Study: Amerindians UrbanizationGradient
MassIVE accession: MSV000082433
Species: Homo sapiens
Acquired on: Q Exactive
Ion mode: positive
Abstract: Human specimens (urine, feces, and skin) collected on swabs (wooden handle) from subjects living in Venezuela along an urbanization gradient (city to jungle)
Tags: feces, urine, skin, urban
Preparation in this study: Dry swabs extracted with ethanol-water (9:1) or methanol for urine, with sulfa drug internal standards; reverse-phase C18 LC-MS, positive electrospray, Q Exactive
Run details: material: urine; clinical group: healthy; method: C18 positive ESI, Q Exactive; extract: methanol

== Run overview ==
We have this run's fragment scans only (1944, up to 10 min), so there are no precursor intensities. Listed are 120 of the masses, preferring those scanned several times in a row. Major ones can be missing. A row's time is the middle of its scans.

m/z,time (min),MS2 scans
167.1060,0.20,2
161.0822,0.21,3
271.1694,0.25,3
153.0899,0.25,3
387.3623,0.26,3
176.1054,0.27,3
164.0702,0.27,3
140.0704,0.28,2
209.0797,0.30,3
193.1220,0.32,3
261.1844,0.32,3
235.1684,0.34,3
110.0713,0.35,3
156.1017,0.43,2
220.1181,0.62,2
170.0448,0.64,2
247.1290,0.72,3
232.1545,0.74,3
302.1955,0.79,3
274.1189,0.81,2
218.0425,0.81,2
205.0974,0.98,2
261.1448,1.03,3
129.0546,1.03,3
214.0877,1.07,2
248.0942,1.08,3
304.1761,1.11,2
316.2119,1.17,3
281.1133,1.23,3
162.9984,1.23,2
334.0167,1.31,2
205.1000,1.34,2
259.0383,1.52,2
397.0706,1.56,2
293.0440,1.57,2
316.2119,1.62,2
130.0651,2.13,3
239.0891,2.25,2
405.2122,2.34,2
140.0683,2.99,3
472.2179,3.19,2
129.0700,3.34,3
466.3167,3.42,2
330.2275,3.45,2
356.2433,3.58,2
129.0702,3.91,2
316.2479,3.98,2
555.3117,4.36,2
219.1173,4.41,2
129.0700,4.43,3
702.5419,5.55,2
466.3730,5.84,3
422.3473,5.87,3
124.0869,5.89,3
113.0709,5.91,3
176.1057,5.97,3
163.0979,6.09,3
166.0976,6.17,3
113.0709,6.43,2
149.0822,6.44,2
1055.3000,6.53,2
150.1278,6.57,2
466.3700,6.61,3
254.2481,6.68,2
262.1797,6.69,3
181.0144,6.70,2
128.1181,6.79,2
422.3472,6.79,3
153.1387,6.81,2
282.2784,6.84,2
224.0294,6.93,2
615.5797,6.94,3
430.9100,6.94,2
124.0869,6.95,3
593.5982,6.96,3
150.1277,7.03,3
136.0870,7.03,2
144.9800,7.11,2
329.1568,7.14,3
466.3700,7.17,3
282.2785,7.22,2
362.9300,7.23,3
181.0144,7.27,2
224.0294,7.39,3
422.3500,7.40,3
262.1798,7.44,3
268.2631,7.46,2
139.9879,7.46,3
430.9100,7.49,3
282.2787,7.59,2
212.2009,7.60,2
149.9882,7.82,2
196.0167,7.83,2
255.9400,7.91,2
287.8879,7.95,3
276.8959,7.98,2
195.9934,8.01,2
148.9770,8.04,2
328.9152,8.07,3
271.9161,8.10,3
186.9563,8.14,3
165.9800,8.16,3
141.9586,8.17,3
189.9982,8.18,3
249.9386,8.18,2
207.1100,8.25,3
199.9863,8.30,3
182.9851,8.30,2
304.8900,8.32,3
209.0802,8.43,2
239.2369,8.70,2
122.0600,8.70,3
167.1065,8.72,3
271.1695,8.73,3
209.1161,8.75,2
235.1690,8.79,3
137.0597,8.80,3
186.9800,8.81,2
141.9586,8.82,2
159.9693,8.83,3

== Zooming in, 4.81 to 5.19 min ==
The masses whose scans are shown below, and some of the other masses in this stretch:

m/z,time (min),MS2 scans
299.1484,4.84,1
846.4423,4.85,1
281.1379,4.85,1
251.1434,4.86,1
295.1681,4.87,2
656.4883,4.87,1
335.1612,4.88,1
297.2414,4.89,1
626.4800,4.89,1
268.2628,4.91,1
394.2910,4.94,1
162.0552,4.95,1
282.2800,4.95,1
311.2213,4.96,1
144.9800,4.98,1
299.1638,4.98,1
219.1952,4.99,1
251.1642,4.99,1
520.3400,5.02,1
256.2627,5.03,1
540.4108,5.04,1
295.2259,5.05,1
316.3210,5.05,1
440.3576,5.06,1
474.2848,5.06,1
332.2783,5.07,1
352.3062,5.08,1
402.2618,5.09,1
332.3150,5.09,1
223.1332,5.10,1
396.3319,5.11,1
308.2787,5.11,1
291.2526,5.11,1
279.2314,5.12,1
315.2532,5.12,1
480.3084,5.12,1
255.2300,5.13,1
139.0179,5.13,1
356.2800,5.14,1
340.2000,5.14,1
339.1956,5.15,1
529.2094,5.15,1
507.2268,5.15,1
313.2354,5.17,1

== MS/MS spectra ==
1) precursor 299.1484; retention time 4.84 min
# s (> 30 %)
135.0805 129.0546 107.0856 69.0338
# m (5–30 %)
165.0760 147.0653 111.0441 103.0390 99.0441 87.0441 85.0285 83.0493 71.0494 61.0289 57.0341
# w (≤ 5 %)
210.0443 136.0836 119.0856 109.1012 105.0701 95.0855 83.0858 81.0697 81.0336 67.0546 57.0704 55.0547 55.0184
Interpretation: Ion C15H23O6+, likely [M+H]+ of C15H22O6; structure open.
Peak formulas, by exact mass:
55.0547 C4H7+
57.0341 C3H5O+
61.0289 C2H5O2+
69.0338 C4H5O+
71.0494 C4H7O+
83.0493 C5H7O+
85.0285 C4H5O2+
87.0441 C4H7O2+
99.0441 C5H7O2+
103.0390 C4H7O3+ loss of C11H16O3
107.0856 C8H11+ loss of C7H12O6
111.0441 C6H7O2+ loss of C9H16O4
119.0856 C9H11+ loss of C6H12O6
129.0546 C6H9O3+ loss of C9H14O3
135.0805 C9H11O+ loss of C6H12O5
147.0653 C6H11O4+ loss of C9H12O2
165.0760 C6H13O5+ loss of C9H10O
Ranked candidates for C15H22O6 [M+H]+:
Cc1ccc(C2OCC(O)C(C(O)C(O)CO)O2)cc1C (0.14)
Cc1ccc(C2OC(CO)C(O)C(C(O)CO)O2)cc1C (0.11)
Cc1ccc(C2OCC(O)C(C(O)C(O)CO)O2)c(C)c1 (0.05)
not listed (0.70)

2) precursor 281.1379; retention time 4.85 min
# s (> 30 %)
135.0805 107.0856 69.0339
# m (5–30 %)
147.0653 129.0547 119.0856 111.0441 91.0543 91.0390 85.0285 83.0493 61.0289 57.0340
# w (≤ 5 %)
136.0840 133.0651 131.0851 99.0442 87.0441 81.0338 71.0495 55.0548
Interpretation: Appears at about the same time as scan 1, and the two masses fit one molecule, C15H22O6, as [M+H]+ there and [M+H-H2O]+ here. The ion is then C15H21O5+.
Peak formulas, by exact mass:
57.0340 C3H5O+
61.0289 C2H5O2+
69.0339 C4H5O+
81.0338 C5H5O+
83.0493 C5H7O+ loss of C10H14O4
85.0285 C4H5O2+ loss of C11H16O3
91.0390 C3H7O3+ loss of C12H14O2
91.0543 C7H7+ loss of C8H14O5
107.0856 C8H11+ loss of C7H10O5
111.0441 C6H7O2+ loss of C9H14O3
119.0856 C9H11+ loss of C6H10O5
129.0547 C6H9O3+ loss of C9H12O2
135.0805 C9H11O+ loss of C6H10O4
147.0653 C6H11O4+ loss of C9H10O
Ranked candidates for C15H22O6 [M+H-H2O]+:
Cc1ccc(C2OC(CO)C(O)C(C(O)CO)O2)cc1C (0.27)
Cc1ccc(C2OCC(O)C(C(O)C(O)CO)O2)cc1C (0.09)
Cc1ccc(C2OCC(O)C(C(O)C(O)CO)O2)c(C)c1 (0.07)
not listed (0.57)

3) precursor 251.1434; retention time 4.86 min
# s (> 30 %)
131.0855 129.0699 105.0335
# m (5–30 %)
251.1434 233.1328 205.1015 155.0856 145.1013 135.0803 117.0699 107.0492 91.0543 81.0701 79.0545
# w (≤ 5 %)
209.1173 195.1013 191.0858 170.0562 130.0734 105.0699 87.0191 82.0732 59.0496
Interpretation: Ion formula C18H19O+; adduct and structure open.
Peak formulas, by exact mass:
79.0545 C6H7+ loss of C12H12O
81.0701 C6H9+ loss of C12H10O
91.0543 C7H7+ loss of C11H12O
105.0335 C7H5O+ loss of C11H14
107.0492 C7H7O+ loss of C11H12
117.0699 C9H9+ loss of C9H10O
129.0699 C10H9+ loss of C8H10O
131.0855 C10H11+ loss of C8H8O
135.0803 C9H11O+ loss of C9H8
145.1013 C11H13+ loss of C7H6O
155.0856 C12H11+ loss of C6H8O
205.1015 C16H13+ loss of C2H6O
233.1328 C18H17+ loss of H2O
251.1434 precursor

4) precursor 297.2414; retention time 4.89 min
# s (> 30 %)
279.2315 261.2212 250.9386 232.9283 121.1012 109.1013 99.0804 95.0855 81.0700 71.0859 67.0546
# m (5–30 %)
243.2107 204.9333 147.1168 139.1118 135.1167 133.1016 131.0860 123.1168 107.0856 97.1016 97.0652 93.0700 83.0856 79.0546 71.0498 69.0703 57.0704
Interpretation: Ion formula C18H33O3+; adduct and structure open.
Peak formulas, by exact mass:
57.0704 C4H9+
67.0546 C5H7+
69.0703 C5H9+
71.0498 C4H7O+
71.0859 C5H11+
79.0546 C6H7+
81.0700 C6H9+
83.0856 C6H11+
93.0700 C7H9+
95.0855 C7H11+
97.0652 C6H9O+
97.1016 C7H13+
99.0804 C6H11O+ loss of C12H22O2
107.0856 C8H11+ loss of C10H22O3
109.1013 C8H13+ loss of C10H20O3
121.1012 C9H13+ loss of C9H20O3
123.1168 C9H15+ loss of C9H18O3
131.0860 C10H11+
133.1016 C10H13+
135.1167 C10H15+ loss of C8H18O3
139.1118 C9H15O+ loss of C9H18O2
147.1168 C11H15+
243.2107 C18H27+ loss of 3 H2O
261.2212 C18H29O+ loss of 2 H2O
279.2315 C18H31O2+ loss of H2O

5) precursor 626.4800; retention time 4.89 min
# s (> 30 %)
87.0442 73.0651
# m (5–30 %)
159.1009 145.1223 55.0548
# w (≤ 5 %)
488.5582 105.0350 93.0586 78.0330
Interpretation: Low-mass fragments fit 87.0442 C4H7O2+, 73.0651 C4H9O+, 55.0548 C4H7+. Tentative formulas, best first: C39H64NO5+, score 0.34. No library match.

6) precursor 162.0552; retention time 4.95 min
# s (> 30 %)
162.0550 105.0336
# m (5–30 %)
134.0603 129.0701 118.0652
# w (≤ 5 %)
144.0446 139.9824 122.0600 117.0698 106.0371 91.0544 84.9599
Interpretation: Ion formula C9H8NO2+; adduct and structure open.
Peak formulas, by exact mass:
91.0544 C7H7+ loss of C2HNO2
105.0336 C7H5O+ loss of C2H3NO
118.0652 C8H8N+ loss of CO2
134.0603 C8H8NO+ loss of CO
144.0446 C9H6NO+ loss of H2O
162.0550 precursor
Ranked candidates:
2-phenyloxazol-5(4H)-one, O=C1CN=C(c2ccccc2)O1 as [M+H]+ (0.14)
Hippuric acid, O=C(O)CNC(=O)c1ccccc1 as [M+H-H2O]+ (0.05)
not listed (0.81)

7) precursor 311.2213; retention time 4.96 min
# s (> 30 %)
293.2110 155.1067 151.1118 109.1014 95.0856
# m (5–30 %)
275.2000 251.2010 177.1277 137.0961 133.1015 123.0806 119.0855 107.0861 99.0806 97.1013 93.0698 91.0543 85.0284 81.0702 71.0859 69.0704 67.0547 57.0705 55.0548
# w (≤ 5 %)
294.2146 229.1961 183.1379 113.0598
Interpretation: Ion formula C18H31O4+; adduct and structure open.
Peak formulas, by exact mass:
55.0548 C4H7+
57.0705 C4H9+
67.0547 C5H7+
69.0704 C5H9+
71.0859 C5H11+
81.0702 C6H9+
85.0284 C4H5O2+
91.0543 C7H7+
93.0698 C7H9+
95.0856 C7H11+
97.1013 C7H13+
99.0806 C6H11O+
107.0861 C8H11+
109.1014 C8H13+
113.0598 C6H9O2+ loss of C12H22O2
119.0855 C9H11+ loss of C9H20O4
123.0806 C8H11O+ loss of C10H20O3
133.1015 C10H13+ loss of C8H18O4
137.0961 C9H13O+ loss of C9H18O3
151.1118 C10H15O+ loss of C8H16O3
155.1067 C9H15O2+ loss of C9H16O2
177.1277 C12H17O+ loss of C6H14O3
183.1379 C11H19O2+ loss of C7H12O2
229.1961 C17H25+
251.2010 C16H27O2+ loss of C2H4O2
275.2000 C18H27O2+ loss of 2 H2O
293.2110 C18H29O3+ loss of H2O

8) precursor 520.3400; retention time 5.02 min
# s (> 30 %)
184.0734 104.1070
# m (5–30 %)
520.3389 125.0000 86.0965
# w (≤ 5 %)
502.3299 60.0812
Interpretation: Lipid: LPC 18:2 (C26H50NO7P, [M+H]+).
Peak formulas, by exact mass:
86.0965 C5H12N+
104.1070 C5H14NO+
125.0000 C2H6O4P+
184.0734 C5H15NO4P+
502.3299 C26H49NO6P+ loss of H2O
520.3389 precursor

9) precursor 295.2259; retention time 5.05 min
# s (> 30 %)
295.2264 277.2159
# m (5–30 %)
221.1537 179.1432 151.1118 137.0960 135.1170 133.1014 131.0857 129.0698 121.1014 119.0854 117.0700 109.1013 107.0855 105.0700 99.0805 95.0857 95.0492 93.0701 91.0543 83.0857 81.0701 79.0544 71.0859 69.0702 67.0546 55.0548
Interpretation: Ion C18H31O3+, likely [M+H]+ of C18H30O3; structure open.
Peak formulas, by exact mass:
55.0548 C4H7+
67.0546 C5H7+
69.0702 C5H9+
71.0859 C5H11+
79.0544 C6H7+
81.0701 C6H9+
83.0857 C6H11+
91.0543 C7H7+
93.0701 C7H9+
95.0492 C6H7O+
95.0857 C7H11+
99.0805 C6H11O+ loss of C12H20O2
105.0700 C8H9+ loss of C10H22O3
107.0855 C8H11+ loss of C10H20O3
109.1013 C8H13+ loss of C10H18O3
117.0700 C9H9+
119.0854 C9H11+ loss of C9H20O3
121.1014 C9H13+ loss of C9H18O3
129.0698 C10H9+
131.0857 C10H11+
133.1014 C10H13+ loss of C8H18O3
135.1170 C10H15+ loss of C8H16O3
137.0960 C9H13O+ loss of C9H18O2
151.1118 C10H15O+ loss of C8H16O2
179.1432 C12H19O+ loss of C6H12O2
221.1537 C14H21O2+ loss of C4H10O
277.2159 C18H29O2+ loss of H2O
295.2264 precursor

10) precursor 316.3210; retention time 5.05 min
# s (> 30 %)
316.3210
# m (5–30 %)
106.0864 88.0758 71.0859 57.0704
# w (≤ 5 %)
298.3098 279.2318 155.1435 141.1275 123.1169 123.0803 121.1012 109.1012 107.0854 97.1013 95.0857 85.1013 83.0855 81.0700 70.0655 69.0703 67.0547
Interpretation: Ion formula C19H42NO2+; adduct and structure open. Class: Fatty Acyls.
Peak formulas, by exact mass:
57.0704 C4H9+
67.0547 C5H7+
71.0859 C5H11+
81.0700 C6H9+
85.1013 C6H13+
95.0857 C7H11+
97.1013 C7H13+
109.1012 C8H13+
121.1012 C9H13+
123.1169 C9H15+
141.1275 C9H17O+
316.3210 precursor

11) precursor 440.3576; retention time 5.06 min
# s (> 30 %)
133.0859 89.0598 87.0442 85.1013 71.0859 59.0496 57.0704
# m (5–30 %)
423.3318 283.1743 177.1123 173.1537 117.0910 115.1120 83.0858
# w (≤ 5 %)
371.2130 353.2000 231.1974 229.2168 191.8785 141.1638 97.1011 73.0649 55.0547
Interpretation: Ion C22H50NO7+, likely [M+NH4]+ of C22H46O7; structure open. Class: Organooxygen compounds.
Peak formulas, by exact mass:
57.0704 C4H9+
59.0496 C3H7O+
71.0859 C5H11+
83.0858 C6H11+
85.1013 C6H13+
87.0442 C4H7O2+
89.0598 C4H9O2+
115.1120 C7H15O+
117.0910 C6H13O2+
133.0859 C6H13O3+
173.1537 C10H21O2+
177.1123 C8H17O4+
283.1743 C12H27O7+ loss of C10H23N
423.3318 C22H47O7+ loss of NH3
Ranked candidates for C22H46O7 [M+NH4]+:
CCCCCCCCCCOCCOCCOCCOCCOCCOCCO (0.44)
CC(C)CCCCCCCOCCOCCOCCOCCOCCOCCO (0.07)
not listed (0.49)

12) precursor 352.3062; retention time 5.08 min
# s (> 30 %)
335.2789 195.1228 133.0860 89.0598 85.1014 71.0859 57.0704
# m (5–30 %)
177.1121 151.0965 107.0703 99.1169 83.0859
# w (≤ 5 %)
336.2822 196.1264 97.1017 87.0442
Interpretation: Ion C18H42NO5+, likely [M+NH4]+ of C18H38O5; structure open. Class: Organooxygen compounds.
Peak formulas, by exact mass:
57.0704 C4H9+
71.0859 C5H11+
83.0859 C6H11+
85.1014 C6H13+
99.1169 C7H15+
107.0703 C4H11O3+
151.0965 C6H15O4+
195.1228 C8H19O5+ loss of C10H23N
335.2789 C18H39O5+ loss of NH3
Ranked candidates for C18H38O5 [M+NH4]+:
2-[2-[2-(2-decoxyethoxy)ethoxy]ethoxy]ethanol, CCCCCCCCCCOCCOCCOCCOCCO (0.37)
2-[2-[2-[2-(8-methylnonoxy)ethoxy]ethoxy]ethoxy]ethanol, CC(C)CCCCCCCOCCOCCOCCOCCO (0.05)
not listed (0.58)

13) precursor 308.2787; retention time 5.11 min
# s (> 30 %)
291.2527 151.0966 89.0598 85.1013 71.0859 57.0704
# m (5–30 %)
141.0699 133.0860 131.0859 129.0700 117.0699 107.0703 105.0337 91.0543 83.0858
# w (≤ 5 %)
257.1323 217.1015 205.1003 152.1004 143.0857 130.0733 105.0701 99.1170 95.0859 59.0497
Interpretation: Ion C16H38NO4+, likely [M+NH4]+ of C16H34O4; structure open. Class: Organooxygen compounds.
Peak formulas, by exact mass:
57.0704 C4H9+
71.0859 C5H11+
83.0858 C6H11+
85.1013 C6H13+
91.0543 C7H7+
105.0701 C8H9+
107.0703 C4H11O3+
151.0966 C6H15O4+ loss of C10H23N
291.2527 C16H35O4+ loss of NH3
Ranked candidates for C16H34O4 [M+NH4]+:
2-[2-(2-decoxyethoxy)ethoxy]ethanol, CCCCCCCCCCOCCOCCOCCO (0.49)
2-[2-[2-(8-methylnonoxy)ethoxy]ethoxy]ethanol, CC(C)CCCCCCCOCCOCCOCCO (0.14)
2-[2-[2-(3-methylnonoxy)ethoxy]ethoxy]ethanol, CCCCCCC(C)CCOCCOCCOCCO (0.06)
2-[2-[2-(7-methylnonoxy)ethoxy]ethoxy]ethanol, CCC(C)CCCCCCOCCOCCOCCO (0.04)
not listed (0.27)

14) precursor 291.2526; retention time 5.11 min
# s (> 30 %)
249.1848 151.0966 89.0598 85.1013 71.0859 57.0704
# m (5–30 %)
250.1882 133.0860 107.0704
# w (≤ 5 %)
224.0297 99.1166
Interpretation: Elutes with scan 13, and the two masses fit one molecule, C16H34O4, as [M+NH4]+ there and [M+H]+ here. [M+H]+ of C16H34O4; a weak lead is 2-[2-(2-decoxyethoxy)ethoxy]ethanol, CCCCCCCCCCOCCOCCOCCO or something close to it. Class: Organooxygen compounds.
Peak formulas, by exact mass:
57.0704 C4H9+
71.0859 C5H11+
85.1013 C6H13+
107.0704 C4H11O3+ loss of C12H24O
151.0966 C6H15O4+ loss of C10H20

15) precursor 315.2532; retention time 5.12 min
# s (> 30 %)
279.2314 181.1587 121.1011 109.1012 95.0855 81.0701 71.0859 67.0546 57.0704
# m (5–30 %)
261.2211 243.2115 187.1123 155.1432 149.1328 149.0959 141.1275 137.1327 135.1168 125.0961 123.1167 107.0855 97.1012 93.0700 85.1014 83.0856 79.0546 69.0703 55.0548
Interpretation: Ion C18H35O4+, likely [M+H]+ of C18H34O4; structure open.
Peak formulas, by exact mass:
55.0548 C4H7+
57.0704 C4H9+
67.0546 C5H7+
69.0703 C5H9+
71.0859 C5H11+
79.0546 C6H7+
81.0701 C6H9+
83.0856 C6H11+
85.1014 C6H13+
93.0700 C7H9+
95.0855 C7H11+
97.1012 C7H13+
107.0855 C8H11+
109.1012 C8H13+
121.1011 C9H13+
123.1167 C9H15+ loss of C9H20O4
125.0961 C8H13O+ loss of C10H22O3
135.1168 C10H15+
137.1327 C10H17+ loss of C8H18O4
141.1275 C9H17O+ loss of C9H18O3
149.0959 C10H13O+
149.1328 C11H17+
155.1432 C10H19O+ loss of C8H16O3
181.1587 C12H21O+ loss of C6H14O3
243.2115 C18H27+
261.2211 C18H29O+ loss of 3 H2O
279.2314 C18H31O2+ loss of 2 H2O

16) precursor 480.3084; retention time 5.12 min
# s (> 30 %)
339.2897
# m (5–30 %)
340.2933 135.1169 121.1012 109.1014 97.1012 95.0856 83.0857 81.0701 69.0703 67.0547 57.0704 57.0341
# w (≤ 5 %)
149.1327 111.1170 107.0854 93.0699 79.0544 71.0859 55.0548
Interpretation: Fragments are those of a lysophosphatidylethanolamine. Mass fits LPE 18:1, C23H46NO7P, as [M+H]+.
Peak formulas, by exact mass:
57.0341 C3H5O+
57.0704 C4H9+
67.0547 C5H7+
69.0703 C5H9+
71.0859 C5H11+
81.0701 C6H9+
83.0857 C6H11+
95.0856 C7H11+
97.1012 C7H13+
109.1014 C8H13+
121.1012 C9H13+
135.1169 C10H15+
339.2897 C21H39O3+ loss of C2H8NO4P

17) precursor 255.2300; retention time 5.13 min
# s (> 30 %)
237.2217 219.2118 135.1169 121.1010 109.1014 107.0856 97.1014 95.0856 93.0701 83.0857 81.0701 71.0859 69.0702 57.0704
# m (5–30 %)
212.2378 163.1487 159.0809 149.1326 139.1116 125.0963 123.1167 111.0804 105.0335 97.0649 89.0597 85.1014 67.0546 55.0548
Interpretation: Ion formula C16H31O2+; adduct and structure open. Class: Fatty Acyls.
Peak formulas, by exact mass:
55.0548 C4H7+
57.0704 C4H9+ loss of C12H22O2
67.0546 C5H7+ loss of C11H24O2
69.0702 C5H9+ loss of C11H22O2
71.0859 C5H11+ loss of C11H20O2
81.0701 C6H9+ loss of C10H22O2
83.0857 C6H11+ loss of C10H20O2
85.1014 C6H13+ loss of C10H18O2
93.0701 C7H9+
95.0856 C7H11+ loss of C9H20O2
97.0649 C6H9O+ loss of C10H22O
97.1014 C7H13+ loss of C9H18O2
107.0856 C8H11+
109.1014 C8H13+ loss of C8H18O2
111.0804 C7H11O+ loss of C9H20O
121.1010 C9H13+
123.1167 C9H15+ loss of C7H16O2
125.0963 C8H13O+ loss of C8H18O
135.1169 C10H15+
139.1116 C9H15O+ loss of C7H16O
219.2118 C16H27+ loss of 2 H2O
237.2217 C16H29O+ loss of H2O

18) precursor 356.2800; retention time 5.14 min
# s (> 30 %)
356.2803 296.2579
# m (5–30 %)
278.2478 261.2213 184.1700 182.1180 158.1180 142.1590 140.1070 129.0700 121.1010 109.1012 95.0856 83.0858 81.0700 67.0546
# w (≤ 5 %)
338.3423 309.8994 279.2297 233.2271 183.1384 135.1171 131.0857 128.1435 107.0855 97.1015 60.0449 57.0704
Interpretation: Ion C20H38NO4+, likely [M+H]+ of C20H37NO4; structure open.
Peak formulas, by exact mass:
57.0704 C4H9+
60.0449 C2H6NO+
67.0546 C5H7+
81.0700 C6H9+
83.0858 C6H11+
95.0856 C7H11+
97.1015 C7H13+
107.0855 C8H11+
109.1012 C8H13+
121.1010 C9H13+
128.1435 C8H18N+
129.0700 C10H9+
131.0857 C10H11+
135.1171 C10H15+
140.1070 C8H14NO+
142.1590 C9H20N+
158.1180 C8H16NO2+ loss of C12H22O2
182.1180 C10H16NO2+ loss of C10H22O2
183.1384 C11H19O2+ loss of C9H19NO2
184.1700 C11H22NO+ loss of C9H16O3
233.2271 C17H29+ loss of C3H9NO4
261.2213 C18H29O+
278.2478 C18H32NO+ loss of C2H6O3
296.2579 C18H34NO2+ loss of C2H4O2
356.2803 precursor

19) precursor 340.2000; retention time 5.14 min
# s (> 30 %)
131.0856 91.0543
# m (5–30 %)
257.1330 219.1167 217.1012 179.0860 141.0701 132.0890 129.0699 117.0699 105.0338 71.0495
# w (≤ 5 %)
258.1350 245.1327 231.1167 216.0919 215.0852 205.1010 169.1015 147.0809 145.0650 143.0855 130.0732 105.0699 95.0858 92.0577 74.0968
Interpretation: Low-mass fragments fit 141.0701 C11H9+, 131.0856 C10H11+, 129.0699 C10H9+, 117.0699 C9H9+, 91.0543 C7H7+, 71.0495 C4H7O+. Often a marker: 91.0543 (benzyl or tropylium); isomers are possible. Tentative formulas, best first: C20H26N3O2+, score 0.10. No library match.

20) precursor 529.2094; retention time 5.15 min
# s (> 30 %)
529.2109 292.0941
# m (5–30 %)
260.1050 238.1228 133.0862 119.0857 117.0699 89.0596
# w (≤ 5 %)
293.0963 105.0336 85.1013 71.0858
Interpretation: [M+Na]+ of C32H30N2O4. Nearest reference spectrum Asperphenamate, O=C(NC(COC(=O)C(Cc1ccccc1)NC(=O)c1ccccc1)Cc1ccccc1)c1ccccc1; the fit is partial, so an isomer is as likely. Compound class: Organic acids and derivatives / Carboxylic acids and derivatives.
Peak formulas, by exact mass:
105.0336 C7H5O+
117.0699 C9H9+
238.1228 C16H16NO+
260.1050 C16H15NNaO+
292.0941 C16H15NNaO3+
529.2109 precursor

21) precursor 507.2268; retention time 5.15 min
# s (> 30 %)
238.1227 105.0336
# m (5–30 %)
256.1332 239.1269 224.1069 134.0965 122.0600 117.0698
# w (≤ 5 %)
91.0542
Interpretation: Elutes with scan 20, and the two masses fit one molecule, C32H30N2O4, as [M+Na]+ there and [M+H]+ here. Level 2: Asperphenamate | C32H30N2O4 | [M+H]+ | O=C(NC(COC(=O)C(Cc1ccccc1)NC(=O)c1ccccc1)Cc1ccccc1)c1ccccc1 Regioisomers cannot be ruled out by MS2. Compound class: Organic acids and derivatives > Carboxylic acids and derivatives.
Peak formulas, by exact mass:
105.0336 C7H5O+ benzoyl
117.0698 C9H9+
122.0600 C7H8NO+ (*NC(=O)c1ccccc1)
134.0965 C9H12N+
224.1069 C15H14NO+ (*C(Cc1ccccc1)NC(=O)c1ccccc1)
238.1227 C16H16NO+ (*CC(Cc1ccccc1)NC(=O)c1ccccc1)
256.1332 C16H18NO2+

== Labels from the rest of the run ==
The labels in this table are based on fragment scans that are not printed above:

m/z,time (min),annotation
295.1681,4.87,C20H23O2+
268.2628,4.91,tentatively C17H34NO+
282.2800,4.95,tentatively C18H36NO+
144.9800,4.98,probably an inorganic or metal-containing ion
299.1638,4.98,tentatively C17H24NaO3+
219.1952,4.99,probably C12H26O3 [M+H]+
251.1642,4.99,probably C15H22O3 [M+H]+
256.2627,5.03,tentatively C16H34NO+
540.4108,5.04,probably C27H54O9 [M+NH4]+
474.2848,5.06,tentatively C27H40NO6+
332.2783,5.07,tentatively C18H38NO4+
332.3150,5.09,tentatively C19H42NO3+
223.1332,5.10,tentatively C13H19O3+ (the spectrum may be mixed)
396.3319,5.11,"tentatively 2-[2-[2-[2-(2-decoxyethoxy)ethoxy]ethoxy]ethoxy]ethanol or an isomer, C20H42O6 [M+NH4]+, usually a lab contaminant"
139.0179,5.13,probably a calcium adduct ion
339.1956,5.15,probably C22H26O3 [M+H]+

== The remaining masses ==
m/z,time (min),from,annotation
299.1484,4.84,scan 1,probably C15H22O6 [M+H]+
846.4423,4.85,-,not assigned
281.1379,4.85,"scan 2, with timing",probably [M+H-H2O]+ of the molecule that gives 299.1484 (C15H22O6)
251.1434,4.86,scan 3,C18H19O+
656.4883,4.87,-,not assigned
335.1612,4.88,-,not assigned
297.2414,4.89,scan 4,C18H33O3+
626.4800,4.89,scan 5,not assigned
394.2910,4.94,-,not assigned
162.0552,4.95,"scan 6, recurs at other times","C9H8NO2+ (perhaps background, or a peak's tail)"
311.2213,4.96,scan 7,C18H31O4+
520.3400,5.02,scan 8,"LPC 18:2, C26H50NO7P [M+H]+"
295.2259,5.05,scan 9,probably C18H30O3 [M+H]+
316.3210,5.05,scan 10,C19H42NO2+
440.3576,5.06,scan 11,probably C22H46O7 [M+NH4]+
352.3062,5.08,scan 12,probably C18H38O5 [M+NH4]+
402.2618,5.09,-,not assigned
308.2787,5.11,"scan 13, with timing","probably [M+NH4]+ of the molecule that gives 291.2526 (tentatively 2-[2-(2-decoxyethoxy)ethoxy]ethanol or an isomer), usually a lab contaminant"
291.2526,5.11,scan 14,"tentatively 2-[2-(2-decoxyethoxy)ethoxy]ethanol or an isomer, C16H34O4 [M+H]+, usually a lab contaminant"
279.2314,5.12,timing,probably [M+H-2H2O]+ of the molecule that gives 315.2532 (C18H34O4)
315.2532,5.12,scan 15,probably C18H34O4 [M+H]+
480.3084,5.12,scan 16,"LPE 18:1, C23H46NO7P [M+H]+"
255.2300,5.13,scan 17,C16H31O2+
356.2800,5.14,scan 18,probably C20H37NO4 [M+H]+
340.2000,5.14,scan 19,not assigned
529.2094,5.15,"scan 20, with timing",probably [M+Na]+ of the molecule that gives 507.2268 (putatively Asperphenamate)
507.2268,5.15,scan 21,"putatively Asperphenamate, C32H30N2O4 [M+H]+"
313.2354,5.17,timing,"probably [M+Na]+ of the molecule that gives 291.2526 (tentatively 2-[2-(2-decoxyethoxy)ethoxy]ethanol or an isomer), usually a lab contaminant"

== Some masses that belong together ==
- At 4.84 min, 2 masses probably come from one molecule, C15H22O6: 299.1484 [M+H]+ and 281.1379 [M+H-H2O]+.
- At 5.11 min, 3 masses probably come from one molecule, tentatively 2-[2-(2-decoxyethoxy)ethoxy]ethanol or an isomer (C16H34O4), usually a lab contaminant: 291.2526 [M+H]+, 313.2354 [M+Na]+ and 308.2787 [M+NH4]+.
- At 5.12 min, 2 masses probably come from one molecule, C18H34O4: 315.2532 [M+H]+ and 279.2314 [M+H-2H2O]+.
- At 5.15 min, 2 masses probably come from one molecule, putatively Asperphenamate (C32H30N2O4): 507.2268 [M+H]+ and 529.2094 [M+Na]+.